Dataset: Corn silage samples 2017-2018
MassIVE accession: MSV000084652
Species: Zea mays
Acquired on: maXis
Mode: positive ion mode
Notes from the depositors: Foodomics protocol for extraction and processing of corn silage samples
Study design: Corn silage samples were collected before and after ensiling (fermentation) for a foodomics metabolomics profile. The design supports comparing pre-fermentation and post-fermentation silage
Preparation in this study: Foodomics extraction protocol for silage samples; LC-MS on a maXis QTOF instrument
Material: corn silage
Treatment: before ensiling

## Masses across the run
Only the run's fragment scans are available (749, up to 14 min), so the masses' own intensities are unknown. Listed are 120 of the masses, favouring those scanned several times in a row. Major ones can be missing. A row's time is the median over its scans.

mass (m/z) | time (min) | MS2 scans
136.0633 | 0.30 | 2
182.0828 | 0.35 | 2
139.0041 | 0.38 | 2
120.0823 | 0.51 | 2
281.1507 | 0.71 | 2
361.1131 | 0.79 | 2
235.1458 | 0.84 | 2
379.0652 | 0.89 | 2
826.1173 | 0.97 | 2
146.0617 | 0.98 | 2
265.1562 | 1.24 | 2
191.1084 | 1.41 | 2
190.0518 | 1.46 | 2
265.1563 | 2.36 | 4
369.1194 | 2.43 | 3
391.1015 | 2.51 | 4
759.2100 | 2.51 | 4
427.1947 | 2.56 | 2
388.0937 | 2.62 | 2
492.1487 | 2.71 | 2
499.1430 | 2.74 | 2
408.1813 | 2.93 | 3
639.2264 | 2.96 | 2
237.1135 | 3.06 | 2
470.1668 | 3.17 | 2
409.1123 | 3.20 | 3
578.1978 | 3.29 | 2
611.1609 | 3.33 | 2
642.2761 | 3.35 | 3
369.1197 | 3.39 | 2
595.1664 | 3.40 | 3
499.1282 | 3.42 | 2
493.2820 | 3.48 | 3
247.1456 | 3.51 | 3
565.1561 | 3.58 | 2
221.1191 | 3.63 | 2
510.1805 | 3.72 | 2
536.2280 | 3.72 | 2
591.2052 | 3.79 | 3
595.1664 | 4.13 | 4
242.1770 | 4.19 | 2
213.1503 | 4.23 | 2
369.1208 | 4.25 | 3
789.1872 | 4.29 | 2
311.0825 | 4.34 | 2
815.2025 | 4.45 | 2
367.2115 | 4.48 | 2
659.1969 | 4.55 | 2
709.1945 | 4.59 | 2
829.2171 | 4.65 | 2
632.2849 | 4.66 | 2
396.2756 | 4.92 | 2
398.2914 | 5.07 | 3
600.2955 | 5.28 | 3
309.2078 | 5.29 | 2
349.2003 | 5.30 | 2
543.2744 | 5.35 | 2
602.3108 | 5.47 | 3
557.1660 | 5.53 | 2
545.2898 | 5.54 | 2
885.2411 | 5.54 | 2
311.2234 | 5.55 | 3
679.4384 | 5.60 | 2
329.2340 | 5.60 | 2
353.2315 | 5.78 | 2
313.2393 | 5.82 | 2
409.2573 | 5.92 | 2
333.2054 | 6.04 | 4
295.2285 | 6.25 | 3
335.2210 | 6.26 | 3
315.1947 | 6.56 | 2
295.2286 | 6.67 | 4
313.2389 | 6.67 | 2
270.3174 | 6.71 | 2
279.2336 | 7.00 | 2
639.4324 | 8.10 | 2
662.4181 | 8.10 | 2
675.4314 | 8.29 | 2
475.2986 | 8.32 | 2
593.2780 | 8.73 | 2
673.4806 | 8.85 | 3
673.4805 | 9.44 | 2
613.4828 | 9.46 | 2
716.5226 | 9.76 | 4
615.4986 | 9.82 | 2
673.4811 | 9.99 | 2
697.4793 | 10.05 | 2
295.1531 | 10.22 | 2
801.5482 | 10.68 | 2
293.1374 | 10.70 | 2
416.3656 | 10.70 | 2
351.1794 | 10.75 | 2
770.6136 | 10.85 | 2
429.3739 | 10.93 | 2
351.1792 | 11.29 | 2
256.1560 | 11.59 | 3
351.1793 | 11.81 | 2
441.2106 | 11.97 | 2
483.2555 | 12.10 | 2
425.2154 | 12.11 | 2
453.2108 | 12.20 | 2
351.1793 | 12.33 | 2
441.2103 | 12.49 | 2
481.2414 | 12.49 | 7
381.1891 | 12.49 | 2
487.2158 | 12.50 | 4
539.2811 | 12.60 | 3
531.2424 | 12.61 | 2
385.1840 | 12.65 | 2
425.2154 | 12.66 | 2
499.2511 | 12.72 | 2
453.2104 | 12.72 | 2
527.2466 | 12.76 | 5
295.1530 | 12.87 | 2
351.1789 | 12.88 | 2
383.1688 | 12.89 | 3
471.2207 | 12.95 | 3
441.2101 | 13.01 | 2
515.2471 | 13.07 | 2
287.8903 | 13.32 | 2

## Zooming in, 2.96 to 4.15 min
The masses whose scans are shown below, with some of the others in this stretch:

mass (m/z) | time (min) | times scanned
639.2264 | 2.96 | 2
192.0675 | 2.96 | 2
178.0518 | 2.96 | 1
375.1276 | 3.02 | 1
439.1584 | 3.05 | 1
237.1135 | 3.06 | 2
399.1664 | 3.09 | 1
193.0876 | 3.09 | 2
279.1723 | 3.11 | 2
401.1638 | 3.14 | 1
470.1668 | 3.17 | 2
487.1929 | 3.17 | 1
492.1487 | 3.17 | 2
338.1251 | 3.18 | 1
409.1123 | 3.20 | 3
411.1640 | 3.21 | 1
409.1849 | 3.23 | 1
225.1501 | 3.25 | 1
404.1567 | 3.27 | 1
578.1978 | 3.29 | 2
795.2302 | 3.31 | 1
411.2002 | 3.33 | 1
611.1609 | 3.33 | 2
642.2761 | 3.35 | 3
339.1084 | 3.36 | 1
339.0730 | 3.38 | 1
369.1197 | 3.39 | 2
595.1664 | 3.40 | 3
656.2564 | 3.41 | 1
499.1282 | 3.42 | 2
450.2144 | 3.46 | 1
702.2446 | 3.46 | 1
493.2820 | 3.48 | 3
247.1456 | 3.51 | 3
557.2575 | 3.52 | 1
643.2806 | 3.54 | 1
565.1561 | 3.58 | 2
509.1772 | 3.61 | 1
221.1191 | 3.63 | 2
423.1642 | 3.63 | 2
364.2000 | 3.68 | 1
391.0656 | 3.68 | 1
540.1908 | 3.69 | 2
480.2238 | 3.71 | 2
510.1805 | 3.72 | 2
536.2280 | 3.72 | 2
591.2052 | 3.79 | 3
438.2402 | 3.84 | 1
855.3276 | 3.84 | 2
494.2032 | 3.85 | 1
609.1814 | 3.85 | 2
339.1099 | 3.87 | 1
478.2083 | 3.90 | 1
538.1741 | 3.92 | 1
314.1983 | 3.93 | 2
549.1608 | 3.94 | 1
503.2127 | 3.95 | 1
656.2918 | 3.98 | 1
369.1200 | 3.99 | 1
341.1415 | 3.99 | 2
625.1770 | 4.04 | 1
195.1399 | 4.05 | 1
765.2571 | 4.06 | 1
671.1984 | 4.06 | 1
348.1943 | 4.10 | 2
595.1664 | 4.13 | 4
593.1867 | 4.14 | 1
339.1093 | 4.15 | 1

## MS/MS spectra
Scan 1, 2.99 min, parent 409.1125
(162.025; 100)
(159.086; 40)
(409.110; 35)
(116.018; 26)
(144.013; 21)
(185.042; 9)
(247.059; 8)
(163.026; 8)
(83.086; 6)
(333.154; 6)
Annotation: Fragments with one fitting formula: 83.086 C6H11+. No formula scored well. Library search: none.

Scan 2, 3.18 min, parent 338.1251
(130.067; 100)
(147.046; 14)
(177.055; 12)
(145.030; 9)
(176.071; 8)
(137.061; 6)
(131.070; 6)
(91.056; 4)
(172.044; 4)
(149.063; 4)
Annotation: Tentatively 1-DL-(Indole-3-acetyl)-myo-inositol, O=C(Cc1c[nH]c2ccccc12)OC1C(O)C(O)C(O)C(O)C1O or a related isomer (C16H19NO7, [M+H]+).
Possible structures for C16H19NO7 [M+H]+ (probability):
- 1-DL-(Indole-3-acetyl)-myo-inositol, O=C(Cc1c[nH]c2ccccc12)OC1C(O)C(O)C(O)C(O)C1O 0.17
- Iaa-glucose, O=C(Cc1c[nH]c2ccccc12)OC1OC(CO)C(O)C(O)C1O 0.15
- something else 0.68
Fragment ions:
- m/z 91.056 C7H7+
- m/z 130.067 C9H8N+
- m/z 137.061 C8H9O2+
- m/z 145.030 C9H5O2+
- m/z 147.046 C9H7O2+
- m/z 176.071 C10H10NO2+
- m/z 177.055 C10H9O3+

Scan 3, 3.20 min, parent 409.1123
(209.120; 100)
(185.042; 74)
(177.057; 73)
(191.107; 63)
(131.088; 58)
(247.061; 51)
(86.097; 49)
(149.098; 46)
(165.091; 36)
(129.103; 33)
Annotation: Losses from the precursor: C6H10O5 to 247.061. Fragments with one fitting formula: 86.097 C5H12N+. Commonly read as 86.097 (leucine or isoleucine immonium), though other structures fit. Candidate ion formulas, none certain: C14H21N2O12+ 0.25. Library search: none.

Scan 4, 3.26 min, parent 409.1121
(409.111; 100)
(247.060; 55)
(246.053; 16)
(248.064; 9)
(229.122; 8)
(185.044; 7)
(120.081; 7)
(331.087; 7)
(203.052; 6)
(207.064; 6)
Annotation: Losses from the precursor: C6H10O5 to 247.060. No formula scored well. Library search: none.

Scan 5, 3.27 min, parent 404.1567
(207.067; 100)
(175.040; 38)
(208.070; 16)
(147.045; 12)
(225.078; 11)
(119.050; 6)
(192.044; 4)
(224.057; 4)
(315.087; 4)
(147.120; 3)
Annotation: Ion C17H26NO10+, likely [M+NH4]+ of C17H22O10; structure open. This ion alone may not settle the call.
Fragment ions:
- m/z 119.050 C8H7O+
- m/z 147.045 C9H7O2+
- m/z 175.040 C10H7O3+
- m/z 207.067 C11H11O4+
- m/z 224.057 C10H10NO5+
- m/z 225.078 C11H13O5+

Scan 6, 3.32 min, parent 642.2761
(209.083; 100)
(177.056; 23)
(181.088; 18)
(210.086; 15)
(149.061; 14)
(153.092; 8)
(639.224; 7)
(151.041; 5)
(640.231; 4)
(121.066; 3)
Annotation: Ion C30H44NO14+, likely [M+NH4]+ of C30H40O14; structure open.
Fragment ions:
- m/z 149.061 C9H9O2+
- m/z 151.041 C8H7O3+
- m/z 153.092 C9H13O2+
- m/z 177.056 C10H9O3+
- m/z 181.088 C10H13O3+

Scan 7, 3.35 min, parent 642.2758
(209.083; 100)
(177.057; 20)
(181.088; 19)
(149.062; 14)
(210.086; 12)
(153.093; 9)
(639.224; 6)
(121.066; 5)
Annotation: Ion C30H44NO14+, likely [M+NH4]+ of C30H40O14; structure open.
Fragment ions:
- m/z 121.066 C8H9O+
- m/z 149.062 C9H9O2+
- m/z 153.093 C9H13O2+
- m/z 177.057 C10H9O3+
- m/z 181.088 C10H13O3+

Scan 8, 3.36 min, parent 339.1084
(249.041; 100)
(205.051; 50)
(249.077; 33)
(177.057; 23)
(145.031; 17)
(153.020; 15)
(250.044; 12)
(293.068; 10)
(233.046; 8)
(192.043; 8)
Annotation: Ion formula C16H19O8+; adduct and structure open.
Fragment ions:
- m/z 145.031 C9H5O2+
- m/z 153.020 C7H5O4+
- m/z 177.057 C10H9O3+
- m/z 205.051 C11H9O4+
- m/z 233.046 C12H9O5+
- m/z 249.041 C12H9O6+
- m/z 249.077 C13H13O5+
- m/z 293.068 C14H13O7+

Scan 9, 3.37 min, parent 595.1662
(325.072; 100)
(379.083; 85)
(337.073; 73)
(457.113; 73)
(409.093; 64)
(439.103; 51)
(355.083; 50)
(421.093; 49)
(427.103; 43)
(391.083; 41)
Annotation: [M+H]+, C27H30O15, O=c1cc(-c2ccc(O)cc2)oc2c(C3OC(CO)C(O)C(O)C3O)c(O)c(C3OC(CO)C(O)C(O)C3O)c(O)c12, Vicenin 2 [level 2] Ambiguous: 5,7-dihydroxy-3-(4-hydroxyphenyl)-6,8-bis[3,4,5-trihydroxy-6-(hydroxymethyl)oxan-2-yl]chromen-4-one (O=c1c(-c2ccc(O)cc2)coc2c(C3OC(CO)C(O)C(O)C3O)c(O)c(C3OC(CO)C(O)C(O)C3O)c(O)c12) fits too.
Fragment ions:
- m/z 325.072 C18H13O6+
- m/z 337.073 C19H13O6+
- m/z 355.083 C19H15O7+
- m/z 427.103 C22H19O9+
- m/z 457.113 C23H21O10+

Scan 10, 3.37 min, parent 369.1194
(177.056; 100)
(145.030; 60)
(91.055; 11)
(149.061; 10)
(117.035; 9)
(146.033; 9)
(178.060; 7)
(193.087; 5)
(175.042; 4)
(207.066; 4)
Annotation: Neutral formula C17H20O9 ([M+H]+); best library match 4-Feruloylquinic acid, SMILES COc1cc(C=CC(=O)OC2C(O)CC(O)(C(=O)O)CC2O)ccc1O. Could also be 3-O-Feruloylquinic acid (COc1cc(C=CC(=O)OC2CC(O)(C(=O)O)CC(O)C2O)ccc1O).
Fragment ions:
- m/z 117.035 C8H5O+
- m/z 145.030 C9H5O2+
- m/z 149.061 C9H9O2+
- m/z 177.056 C10H9O3+

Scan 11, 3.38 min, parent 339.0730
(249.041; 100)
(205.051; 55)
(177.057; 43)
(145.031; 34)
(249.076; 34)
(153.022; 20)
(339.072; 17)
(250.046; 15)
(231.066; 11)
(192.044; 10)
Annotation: Ion C15H15O9+, likely [M+H]+ of C15H14O9; structure open.
Fragment ions:
- m/z 145.031 C9H5O2+
- m/z 177.057 C10H9O3+
- m/z 205.051 C11H9O4+
- m/z 231.066 C13H11O4+
- m/z 249.041 C12H9O6+
- m/z 249.076 C13H13O5+

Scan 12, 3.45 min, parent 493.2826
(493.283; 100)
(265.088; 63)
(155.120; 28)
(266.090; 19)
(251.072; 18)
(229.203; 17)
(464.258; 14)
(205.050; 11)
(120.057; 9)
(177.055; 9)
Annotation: Tentatively O=C1C2c3cc(ccc3OC2c2ccc(O)cc2)C2CC(O)=NCCCN1CCCCNCCCN2 or a related isomer (C28H36N4O4, [M+H]+).
Possible structures for C28H36N4O4 [M+H]+ (probability):
- O=C1C2c3cc(ccc3OC2c2ccc(O)cc2)C2CC(O)=NCCCN1CCCCNCCCN2 0.35
- O=C1CC2NCCCNCCCCN(CCCN1)C(=O)C=Cc1ccc(O)c(c1)Oc1ccc2cc1 0.12
- O=C1CC2NCCCNCCCCN(CCCN1)C(=O)C1c3c(cccc32)OC1c1ccc(O)cc1 0.11
- O=C1CC2NCCCCNCCCN(CCCN1)C(=O)C1c3cc2ccc3OC1c1ccc(O)cc1 0.06
- something else 0.36
Fragment ions:
- m/z 120.057 C6H6N3+
- m/z 155.120 C8H15N2O+
- m/z 229.203 C11H25N4O+
- m/z 251.072 C16H11O3+
- m/z 265.088 C17H13O3+
- m/z 464.258 C27H34N3O4+
- m/z 493.283 precursor

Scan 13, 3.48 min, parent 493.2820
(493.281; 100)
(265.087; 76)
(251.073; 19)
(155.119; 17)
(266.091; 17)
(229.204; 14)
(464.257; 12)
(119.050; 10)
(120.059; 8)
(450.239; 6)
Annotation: Tentatively O=C1C2c3cc(ccc3OC2c2ccc(O)cc2)C2CC(O)=NCCCN1CCCCNCCCN2 or a related isomer (C28H36N4O4, [M+H]+).
Possible structures for C28H36N4O4 [M+H]+ (probability):
- O=C1C2c3cc(ccc3OC2c2ccc(O)cc2)C2CC(O)=NCCCN1CCCCNCCCN2 0.35
- O=C1CC2NCCCNCCCCN(CCCN1)C(=O)C=Cc1ccc(O)c(c1)Oc1ccc2cc1 0.12
- O=C1CC2NCCCNCCCCN(CCCN1)C(=O)C1c3c(cccc32)OC1c1ccc(O)cc1 0.11
- O=C1CC2NCCCCNCCCN(CCCN1)C(=O)C1c3cc2ccc3OC1c1ccc(O)cc1 0.06
- something else 0.36
Fragment ions:
- m/z 119.050 C8H7O+
- m/z 155.119 C8H15N2O+
- m/z 229.204 C11H25N4O+
- m/z 251.073 C16H11O3+
- m/z 265.087 C17H13O3+
- m/z 450.239 C26H32N3O4+
- m/z 464.257 C27H34N3O4+
- m/z 493.281 precursor

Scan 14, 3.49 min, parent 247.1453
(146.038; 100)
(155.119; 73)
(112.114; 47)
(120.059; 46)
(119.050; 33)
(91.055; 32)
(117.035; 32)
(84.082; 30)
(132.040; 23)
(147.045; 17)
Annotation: Candidate ion formulas, none certain: C14H19N2O2+ 0.52. If C14H19N2O2+: fragment formulas: 155.119 C8H15N2O+, 147.045 C9H7O2+, 119.050 C8H7O+, 117.035 C8H5O+, 112.114 C7H14N+, 91.055 C7H7+, 84.082 C5H10N+. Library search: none.

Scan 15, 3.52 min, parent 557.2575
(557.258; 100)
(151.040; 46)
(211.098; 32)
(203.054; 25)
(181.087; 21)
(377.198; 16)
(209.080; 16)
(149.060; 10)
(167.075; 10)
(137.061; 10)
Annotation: Losses from the precursor: C6H12O6 to 377.198. No formula scored well. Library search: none.

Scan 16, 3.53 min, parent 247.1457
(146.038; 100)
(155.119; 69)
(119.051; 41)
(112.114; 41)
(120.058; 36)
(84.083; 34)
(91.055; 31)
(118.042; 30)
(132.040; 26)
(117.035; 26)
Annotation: Candidate ion formulas, none certain: C14H19N2O2+ 0.67. If C14H19N2O2+: assigned ions: 155.119 C8H15N2O+, 119.051 C8H7O+, 117.035 C8H5O+, 112.114 C7H14N+, 91.055 C7H7+, 84.083 C5H10N+. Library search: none.

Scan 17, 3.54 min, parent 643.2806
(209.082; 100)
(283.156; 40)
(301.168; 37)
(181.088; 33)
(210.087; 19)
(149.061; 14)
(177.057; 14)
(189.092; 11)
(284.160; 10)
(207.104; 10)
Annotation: Ion C30H44NO14+, likely [M+NH4]+ of C30H40O14; structure open. What was isolated is the M+1 isotope of that ion.

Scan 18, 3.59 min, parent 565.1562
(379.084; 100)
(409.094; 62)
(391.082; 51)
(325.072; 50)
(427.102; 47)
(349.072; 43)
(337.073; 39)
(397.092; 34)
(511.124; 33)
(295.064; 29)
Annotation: Ion formula C26H29O14+; adduct and structure open.
Fragment ions:
- m/z 295.064 C17H11O5+
- m/z 325.072 C18H13O6+
- m/z 337.073 C19H13O6+
- m/z 397.092 C21H17O8+
- m/z 427.102 C22H19O9+
- m/z 511.124 C26H23O11+

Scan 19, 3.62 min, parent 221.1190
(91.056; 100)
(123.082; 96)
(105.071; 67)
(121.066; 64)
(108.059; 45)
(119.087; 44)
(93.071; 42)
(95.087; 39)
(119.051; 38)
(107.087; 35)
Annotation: Ion formula C13H17O3+; adduct and structure open.
Fragment ions:
- m/z 91.056 C7H7+
- m/z 93.071 C7H9+
- m/z 95.087 C7H11+
- m/z 105.071 C8H9+
- m/z 107.087 C8H11+
- m/z 119.051 C8H7O+
- m/z 119.087 C9H11+
- m/z 121.066 C8H9O+
- m/z 123.082 C8H11O+

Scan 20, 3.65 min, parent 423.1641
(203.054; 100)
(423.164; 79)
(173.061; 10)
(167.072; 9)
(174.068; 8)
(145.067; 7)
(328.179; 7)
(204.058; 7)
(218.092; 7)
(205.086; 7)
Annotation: Ion C19H28NaO9+, likely [M+Na]+ of C19H28O9; structure open. This scan alone may not settle the call.
Fragment ions:
- m/z 145.067 C10H9O+
- m/z 167.072 C9H11O3+
- m/z 203.054 C6H12NaO6+
- m/z 205.086 C10H14NaO3+
- m/z 423.164 precursor

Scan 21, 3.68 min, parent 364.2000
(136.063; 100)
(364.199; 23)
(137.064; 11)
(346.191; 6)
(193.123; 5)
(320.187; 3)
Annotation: Tentative composition C17H26N5O4+.
Fragment ions:
- m/z 346.191 C17H24N5O3+
- m/z 364.199 precursor

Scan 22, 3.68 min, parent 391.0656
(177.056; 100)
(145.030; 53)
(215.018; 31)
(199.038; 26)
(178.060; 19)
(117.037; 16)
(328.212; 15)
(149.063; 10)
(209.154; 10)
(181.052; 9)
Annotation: Candidate ion formulas, none certain: C12H16N4O9P+ 0.12. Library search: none.

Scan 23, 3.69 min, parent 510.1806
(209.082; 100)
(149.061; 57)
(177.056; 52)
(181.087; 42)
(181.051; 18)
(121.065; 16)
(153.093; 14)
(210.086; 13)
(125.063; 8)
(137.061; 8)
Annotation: Tentative composition C23H29N2O11+. What was isolated is the M+1 isotope of that ion.

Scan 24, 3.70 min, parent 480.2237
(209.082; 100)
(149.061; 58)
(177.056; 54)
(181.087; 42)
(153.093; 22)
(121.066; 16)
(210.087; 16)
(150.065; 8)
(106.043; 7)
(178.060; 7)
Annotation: Ion C24H34NO9+, likely [M+NH4]+ of C24H30O9; structure open.
Fragment ions:
- m/z 121.066 C8H9O+
- m/z 149.061 C9H9O2+
- m/z 153.093 C9H13O2+
- m/z 177.056 C10H9O3+
- m/z 181.087 C10H13O3+

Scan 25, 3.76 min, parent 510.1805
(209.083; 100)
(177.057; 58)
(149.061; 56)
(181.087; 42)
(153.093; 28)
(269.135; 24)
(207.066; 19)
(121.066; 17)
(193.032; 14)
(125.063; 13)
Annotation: Fragments with one fitting formula: 125.063 C7H9O2+. No formula scored well. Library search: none.

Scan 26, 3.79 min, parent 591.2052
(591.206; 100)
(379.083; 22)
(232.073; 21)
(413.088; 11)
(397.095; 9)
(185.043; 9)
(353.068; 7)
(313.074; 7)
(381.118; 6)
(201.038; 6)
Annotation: Candidate ion formulas, none certain: C24H35N2O15+ 0.24. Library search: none.

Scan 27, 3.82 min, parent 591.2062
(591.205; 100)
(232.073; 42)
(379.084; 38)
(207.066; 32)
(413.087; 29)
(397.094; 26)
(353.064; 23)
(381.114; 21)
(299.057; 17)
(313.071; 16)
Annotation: Candidate ion formulas, none certain: C24H35N2O15+ 0.21. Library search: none.

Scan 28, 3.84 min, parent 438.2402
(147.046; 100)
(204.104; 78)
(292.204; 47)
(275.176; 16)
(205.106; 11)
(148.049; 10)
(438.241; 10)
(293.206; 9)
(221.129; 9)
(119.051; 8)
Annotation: Tentative: Dicoumaroyl Spermidine (C25H31N3O4, [M+H]+), O=C(C=Cc1ccc(O)cc1)NCCCCNCCCNC(=O)C=Cc1ccc(O)cc1, or a close isomer.
Fragment ions:
- m/z 119.051 C8H7O+
- m/z 147.046 C9H7O2+
- m/z 204.104 C12H14NO2+
- m/z 221.129 C12H17N2O2+
- m/z 275.176 C16H23N2O2+
- m/z 292.204 C16H26N3O2+
- m/z 438.241 precursor

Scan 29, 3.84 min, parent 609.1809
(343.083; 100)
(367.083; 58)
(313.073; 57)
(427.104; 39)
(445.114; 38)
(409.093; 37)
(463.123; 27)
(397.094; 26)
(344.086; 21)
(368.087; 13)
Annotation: Tentatively Diosmetin 8-C-(2''-rhamnosylglucoside), COc1ccc(-c2cc(=O)c3c(O)cc(O)c(C4OC(CO)C(O)C(O)C4OC4OC(C)C(O)C(O)C4O)c3o2)cc1O or a related isomer (C28H32O15, [M+H]+).
Fragment ions:
- m/z 313.073 C17H13O6+
- m/z 343.083 C18H15O7+
- m/z 367.083 C20H15O7+
- m/z 397.094 C21H17O8+
- m/z 427.104 C22H19O9+
- m/z 445.114 C22H21O10+
- m/z 463.123 C22H23O11+

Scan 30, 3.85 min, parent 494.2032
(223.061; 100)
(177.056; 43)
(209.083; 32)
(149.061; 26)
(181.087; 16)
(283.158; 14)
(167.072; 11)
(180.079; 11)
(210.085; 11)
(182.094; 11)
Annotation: Ion C24H32NO10+, likely [M+NH4]+ of C24H28O10; structure open.
Possible structures for C24H28O10 [M+NH4]+ (probability):
- COc1cc(C(=O)C(COC(C)=O)Oc2c(OC)cc(C)cc2OC)cc(OC)c1OC(C)=O 0.08
- COc1cc(C(OC(C)=O)C(C)Oc2c(OC)cc(C=CC(=O)O)cc2OC)cc(OC)c1O (in silico) 0.04
- something else 0.88
Fragment ions:
- m/z 149.061 C9H9O2+
- m/z 167.072 C9H11O3+
- m/z 177.056 C10H9O3+
- m/z 181.087 C10H13O3+
- m/z 223.061 C11H11O5+
- m/z 283.158 C15H23O5+

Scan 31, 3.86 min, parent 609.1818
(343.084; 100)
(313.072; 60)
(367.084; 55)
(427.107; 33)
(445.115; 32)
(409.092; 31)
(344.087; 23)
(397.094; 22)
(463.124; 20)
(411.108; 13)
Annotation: Tentatively Diosmetin 8-C-(2''-rhamnosylglucoside), COc1ccc(-c2cc(=O)c3c(O)cc(O)c(C4OC(CO)C(O)C(O)C4OC4OC(C)C(O)C(O)C4O)c3o2)cc1O or a related isomer (C28H32O15, [M+H]+).
Fragment ions:
- m/z 313.072 C17H13O6+
- m/z 343.084 C18H15O7+
- m/z 367.084 C20H15O7+
- m/z 397.094 C21H17O8+
- m/z 411.108 C22H19O8+
- m/z 427.107 C22H19O9+
- m/z 445.115 C22H21O10+
- m/z 463.124 C22H23O11+

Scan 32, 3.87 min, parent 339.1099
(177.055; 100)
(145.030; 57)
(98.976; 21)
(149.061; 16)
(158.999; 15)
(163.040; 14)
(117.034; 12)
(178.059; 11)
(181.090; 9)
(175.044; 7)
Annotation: Ion formula C16H19O8+; adduct and structure open.
Fragment ions:
- m/z 117.034 C8H5O+
- m/z 145.030 C9H5O2+
- m/z 149.061 C9H9O2+
- m/z 163.040 C9H7O3+
- m/z 177.055 C10H9O3+

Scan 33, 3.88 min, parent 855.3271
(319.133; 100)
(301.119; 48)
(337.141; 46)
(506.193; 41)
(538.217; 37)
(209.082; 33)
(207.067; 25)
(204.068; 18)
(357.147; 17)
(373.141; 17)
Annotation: Tentative composition C41H51N4O16+. This scan alone may not settle the call.
Fragment ions:
- m/z 204.068 C11H10NO3+

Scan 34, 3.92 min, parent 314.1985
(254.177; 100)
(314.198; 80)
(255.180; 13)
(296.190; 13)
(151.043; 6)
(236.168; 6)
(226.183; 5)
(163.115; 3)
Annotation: C16H28NO5+ fits the precursor's mass; [M+H]+ of C16H27NO5. Structure not assigned.
Fragment ions:
- m/z 226.183 C13H24NO2+
- m/z 236.168 C14H22NO2+
- m/z 254.177 C14H24NO3+
- m/z 296.190 C16H26NO4+
- m/z 314.198 precursor

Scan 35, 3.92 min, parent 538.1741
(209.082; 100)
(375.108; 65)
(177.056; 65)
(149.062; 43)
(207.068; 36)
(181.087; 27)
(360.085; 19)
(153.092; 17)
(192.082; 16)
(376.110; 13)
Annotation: Candidate ion formulas, none certain: C28H28NO10+ 0.33. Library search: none.

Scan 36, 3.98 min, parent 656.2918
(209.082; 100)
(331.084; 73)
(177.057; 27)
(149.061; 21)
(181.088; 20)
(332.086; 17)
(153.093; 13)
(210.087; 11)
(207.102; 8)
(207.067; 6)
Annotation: Tentative composition C31H46NO14+. This scan alone may not settle the call.
Fragment ions:
- m/z 149.061 C9H9O2+
- m/z 153.093 C9H13O2+
- m/z 177.057 C10H9O3+
- m/z 181.088 C10H13O3+
- m/z 207.067 C11H11O4+
- m/z 207.102 C12H15O3+
- m/z 331.084 C17H15O7+

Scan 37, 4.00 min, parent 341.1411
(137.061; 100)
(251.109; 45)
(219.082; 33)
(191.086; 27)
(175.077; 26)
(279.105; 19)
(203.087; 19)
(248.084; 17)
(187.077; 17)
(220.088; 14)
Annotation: Ion formula C20H21O5+; adduct and structure open.
Fragment ions:
- m/z 137.061 C8H9O2+
- m/z 175.077 C11H11O2+
- m/z 187.077 C12H11O2+
- m/z 191.086 C15H11+
- m/z 203.087 C16H11+
- m/z 219.082 C16H11O+
- m/z 251.109 C17H15O2+
- m/z 279.105 C18H15O3+

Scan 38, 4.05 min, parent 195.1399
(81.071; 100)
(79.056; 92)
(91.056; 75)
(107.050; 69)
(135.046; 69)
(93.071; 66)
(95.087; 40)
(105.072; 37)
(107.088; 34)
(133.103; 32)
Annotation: Ion formula C12H19O2+; adduct and structure open.
Fragment ions:
- m/z 79.056 C6H7+
- m/z 81.071 C6H9+
- m/z 91.056 C7H7+
- m/z 93.071 C7H9+
- m/z 95.087 C7H11+
- m/z 105.072 C8H9+
- m/z 107.050 C7H7O+
- m/z 107.088 C8H11+
- m/z 133.103 C10H13+

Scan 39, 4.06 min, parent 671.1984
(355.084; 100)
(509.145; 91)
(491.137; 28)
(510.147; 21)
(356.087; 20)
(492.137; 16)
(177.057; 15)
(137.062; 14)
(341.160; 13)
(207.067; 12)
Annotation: Ion formula C33H35O15+; adduct and structure open.
Fragment ions:
- m/z 137.062 C8H9O2+
- m/z 177.057 C10H9O3+
- m/z 207.067 C11H11O4+
- m/z 355.084 C19H15O7+
- m/z 491.137 C27H23O9+
- m/z 509.145 C27H25O10+

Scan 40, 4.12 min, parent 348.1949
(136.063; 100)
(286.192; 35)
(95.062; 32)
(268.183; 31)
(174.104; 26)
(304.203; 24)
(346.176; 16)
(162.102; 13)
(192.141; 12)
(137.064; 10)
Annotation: Candidate ion formulas, none certain: C18H26N3O4+ 0.08. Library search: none.

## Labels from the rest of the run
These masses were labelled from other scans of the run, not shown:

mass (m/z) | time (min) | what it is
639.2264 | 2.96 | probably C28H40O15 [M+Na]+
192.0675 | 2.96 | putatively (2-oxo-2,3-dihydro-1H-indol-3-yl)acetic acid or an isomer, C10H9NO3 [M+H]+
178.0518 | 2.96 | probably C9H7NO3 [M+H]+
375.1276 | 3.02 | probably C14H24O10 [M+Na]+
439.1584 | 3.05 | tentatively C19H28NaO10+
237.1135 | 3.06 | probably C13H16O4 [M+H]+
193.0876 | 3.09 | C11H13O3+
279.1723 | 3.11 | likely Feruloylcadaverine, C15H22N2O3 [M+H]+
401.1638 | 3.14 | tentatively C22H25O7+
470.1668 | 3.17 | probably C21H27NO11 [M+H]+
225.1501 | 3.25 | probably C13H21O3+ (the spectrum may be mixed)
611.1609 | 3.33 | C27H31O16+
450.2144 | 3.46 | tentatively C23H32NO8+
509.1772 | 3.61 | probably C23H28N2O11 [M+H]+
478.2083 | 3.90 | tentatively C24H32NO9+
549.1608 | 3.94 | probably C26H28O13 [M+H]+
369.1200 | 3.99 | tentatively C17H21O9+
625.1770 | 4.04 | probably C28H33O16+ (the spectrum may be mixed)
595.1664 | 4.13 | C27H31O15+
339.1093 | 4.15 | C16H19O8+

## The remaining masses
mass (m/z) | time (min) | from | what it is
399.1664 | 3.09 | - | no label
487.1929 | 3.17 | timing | probably [M+NH4]+ of the molecule that gives 470.1668 (C21H27NO11)
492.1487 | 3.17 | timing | probably [M+Na]+ of the molecule that gives 470.1668 (C21H27NO11)
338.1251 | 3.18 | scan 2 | tentatively 1-DL-(Indole-3-acetyl)-myo-inositol or an isomer, C16H19NO7 [M+H]+
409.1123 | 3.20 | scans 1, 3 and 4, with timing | probably [M+Na]+ of the molecule that gives 404.1567 (C17H22O10)
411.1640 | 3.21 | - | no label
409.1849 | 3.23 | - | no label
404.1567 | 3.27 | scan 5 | probably C17H22O10 [M+NH4]+
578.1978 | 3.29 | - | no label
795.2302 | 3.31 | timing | probably [2M+Na]+ of the molecule that gives 404.1567 (C17H22O10)
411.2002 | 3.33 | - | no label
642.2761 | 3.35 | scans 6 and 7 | probably C30H40O14 [M+NH4]+
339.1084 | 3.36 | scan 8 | C16H19O8+
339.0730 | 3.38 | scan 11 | probably C15H14O9 [M+H]+
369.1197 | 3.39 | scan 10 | putatively 4-Feruloylquinic acid or an isomer, C17H20O9 [M+H]+
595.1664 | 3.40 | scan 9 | putatively Vicenin 2 or an isomer, C27H30O15 [M+H]+
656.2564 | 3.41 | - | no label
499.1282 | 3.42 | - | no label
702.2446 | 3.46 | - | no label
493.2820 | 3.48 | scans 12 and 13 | tentatively O=C1C2c3cc(ccc3OC2c2ccc(O)cc2)C2CC(O)=NCCCN1CCCCNCCCN2 or an isomer, C28H36N4O4 [M+H]+
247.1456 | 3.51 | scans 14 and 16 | no label
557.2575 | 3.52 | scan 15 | no label
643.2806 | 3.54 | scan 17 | perhaps an isotope peak of C30H44NO14+
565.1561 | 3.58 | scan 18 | C26H29O14+
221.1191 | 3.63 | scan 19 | C13H17O3+
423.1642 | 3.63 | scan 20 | probably C19H28O9 [M+Na]+
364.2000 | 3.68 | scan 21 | tentatively C17H26N5O4+
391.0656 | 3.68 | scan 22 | no label
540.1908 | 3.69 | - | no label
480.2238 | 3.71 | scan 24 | probably C24H30O9 [M+NH4]+
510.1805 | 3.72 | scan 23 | perhaps an isotope peak of C23H29N2O11+
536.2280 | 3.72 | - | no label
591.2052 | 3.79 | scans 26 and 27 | no label
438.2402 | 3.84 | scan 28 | tentatively Dicoumaroyl Spermidine or an isomer, C25H31N3O4 [M+H]+
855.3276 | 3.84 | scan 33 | tentatively C41H51N4O16+
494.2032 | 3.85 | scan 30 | probably C24H28O10 [M+NH4]+
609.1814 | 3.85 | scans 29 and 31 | tentatively Diosmetin 8-C-(2''-rhamnosylglucoside) or an isomer, C28H32O15 [M+H]+
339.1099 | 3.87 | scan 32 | C16H19O8+
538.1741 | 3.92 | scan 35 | no label
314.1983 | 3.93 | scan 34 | probably C16H27NO5 [M+H]+
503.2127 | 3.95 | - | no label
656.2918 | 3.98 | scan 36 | tentatively C31H46NO14+
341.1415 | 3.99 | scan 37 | C20H21O5+
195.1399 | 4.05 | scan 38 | C12H19O2+
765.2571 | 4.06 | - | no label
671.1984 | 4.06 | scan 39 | C33H35O15+
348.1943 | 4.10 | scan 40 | no label
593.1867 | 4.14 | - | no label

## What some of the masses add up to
- At 3.17 min, 3 masses probably come from one molecule, C21H27NO11: 470.1668 [M+H]+, 492.1487 [M+Na]+ and 487.1929 [M+NH4]+.
- At 3.27 min, 3 masses probably come from one molecule, C17H22O10: 404.1567 [M+NH4]+, 409.1123 [M+Na]+ and 795.2302 [2M+Na]+.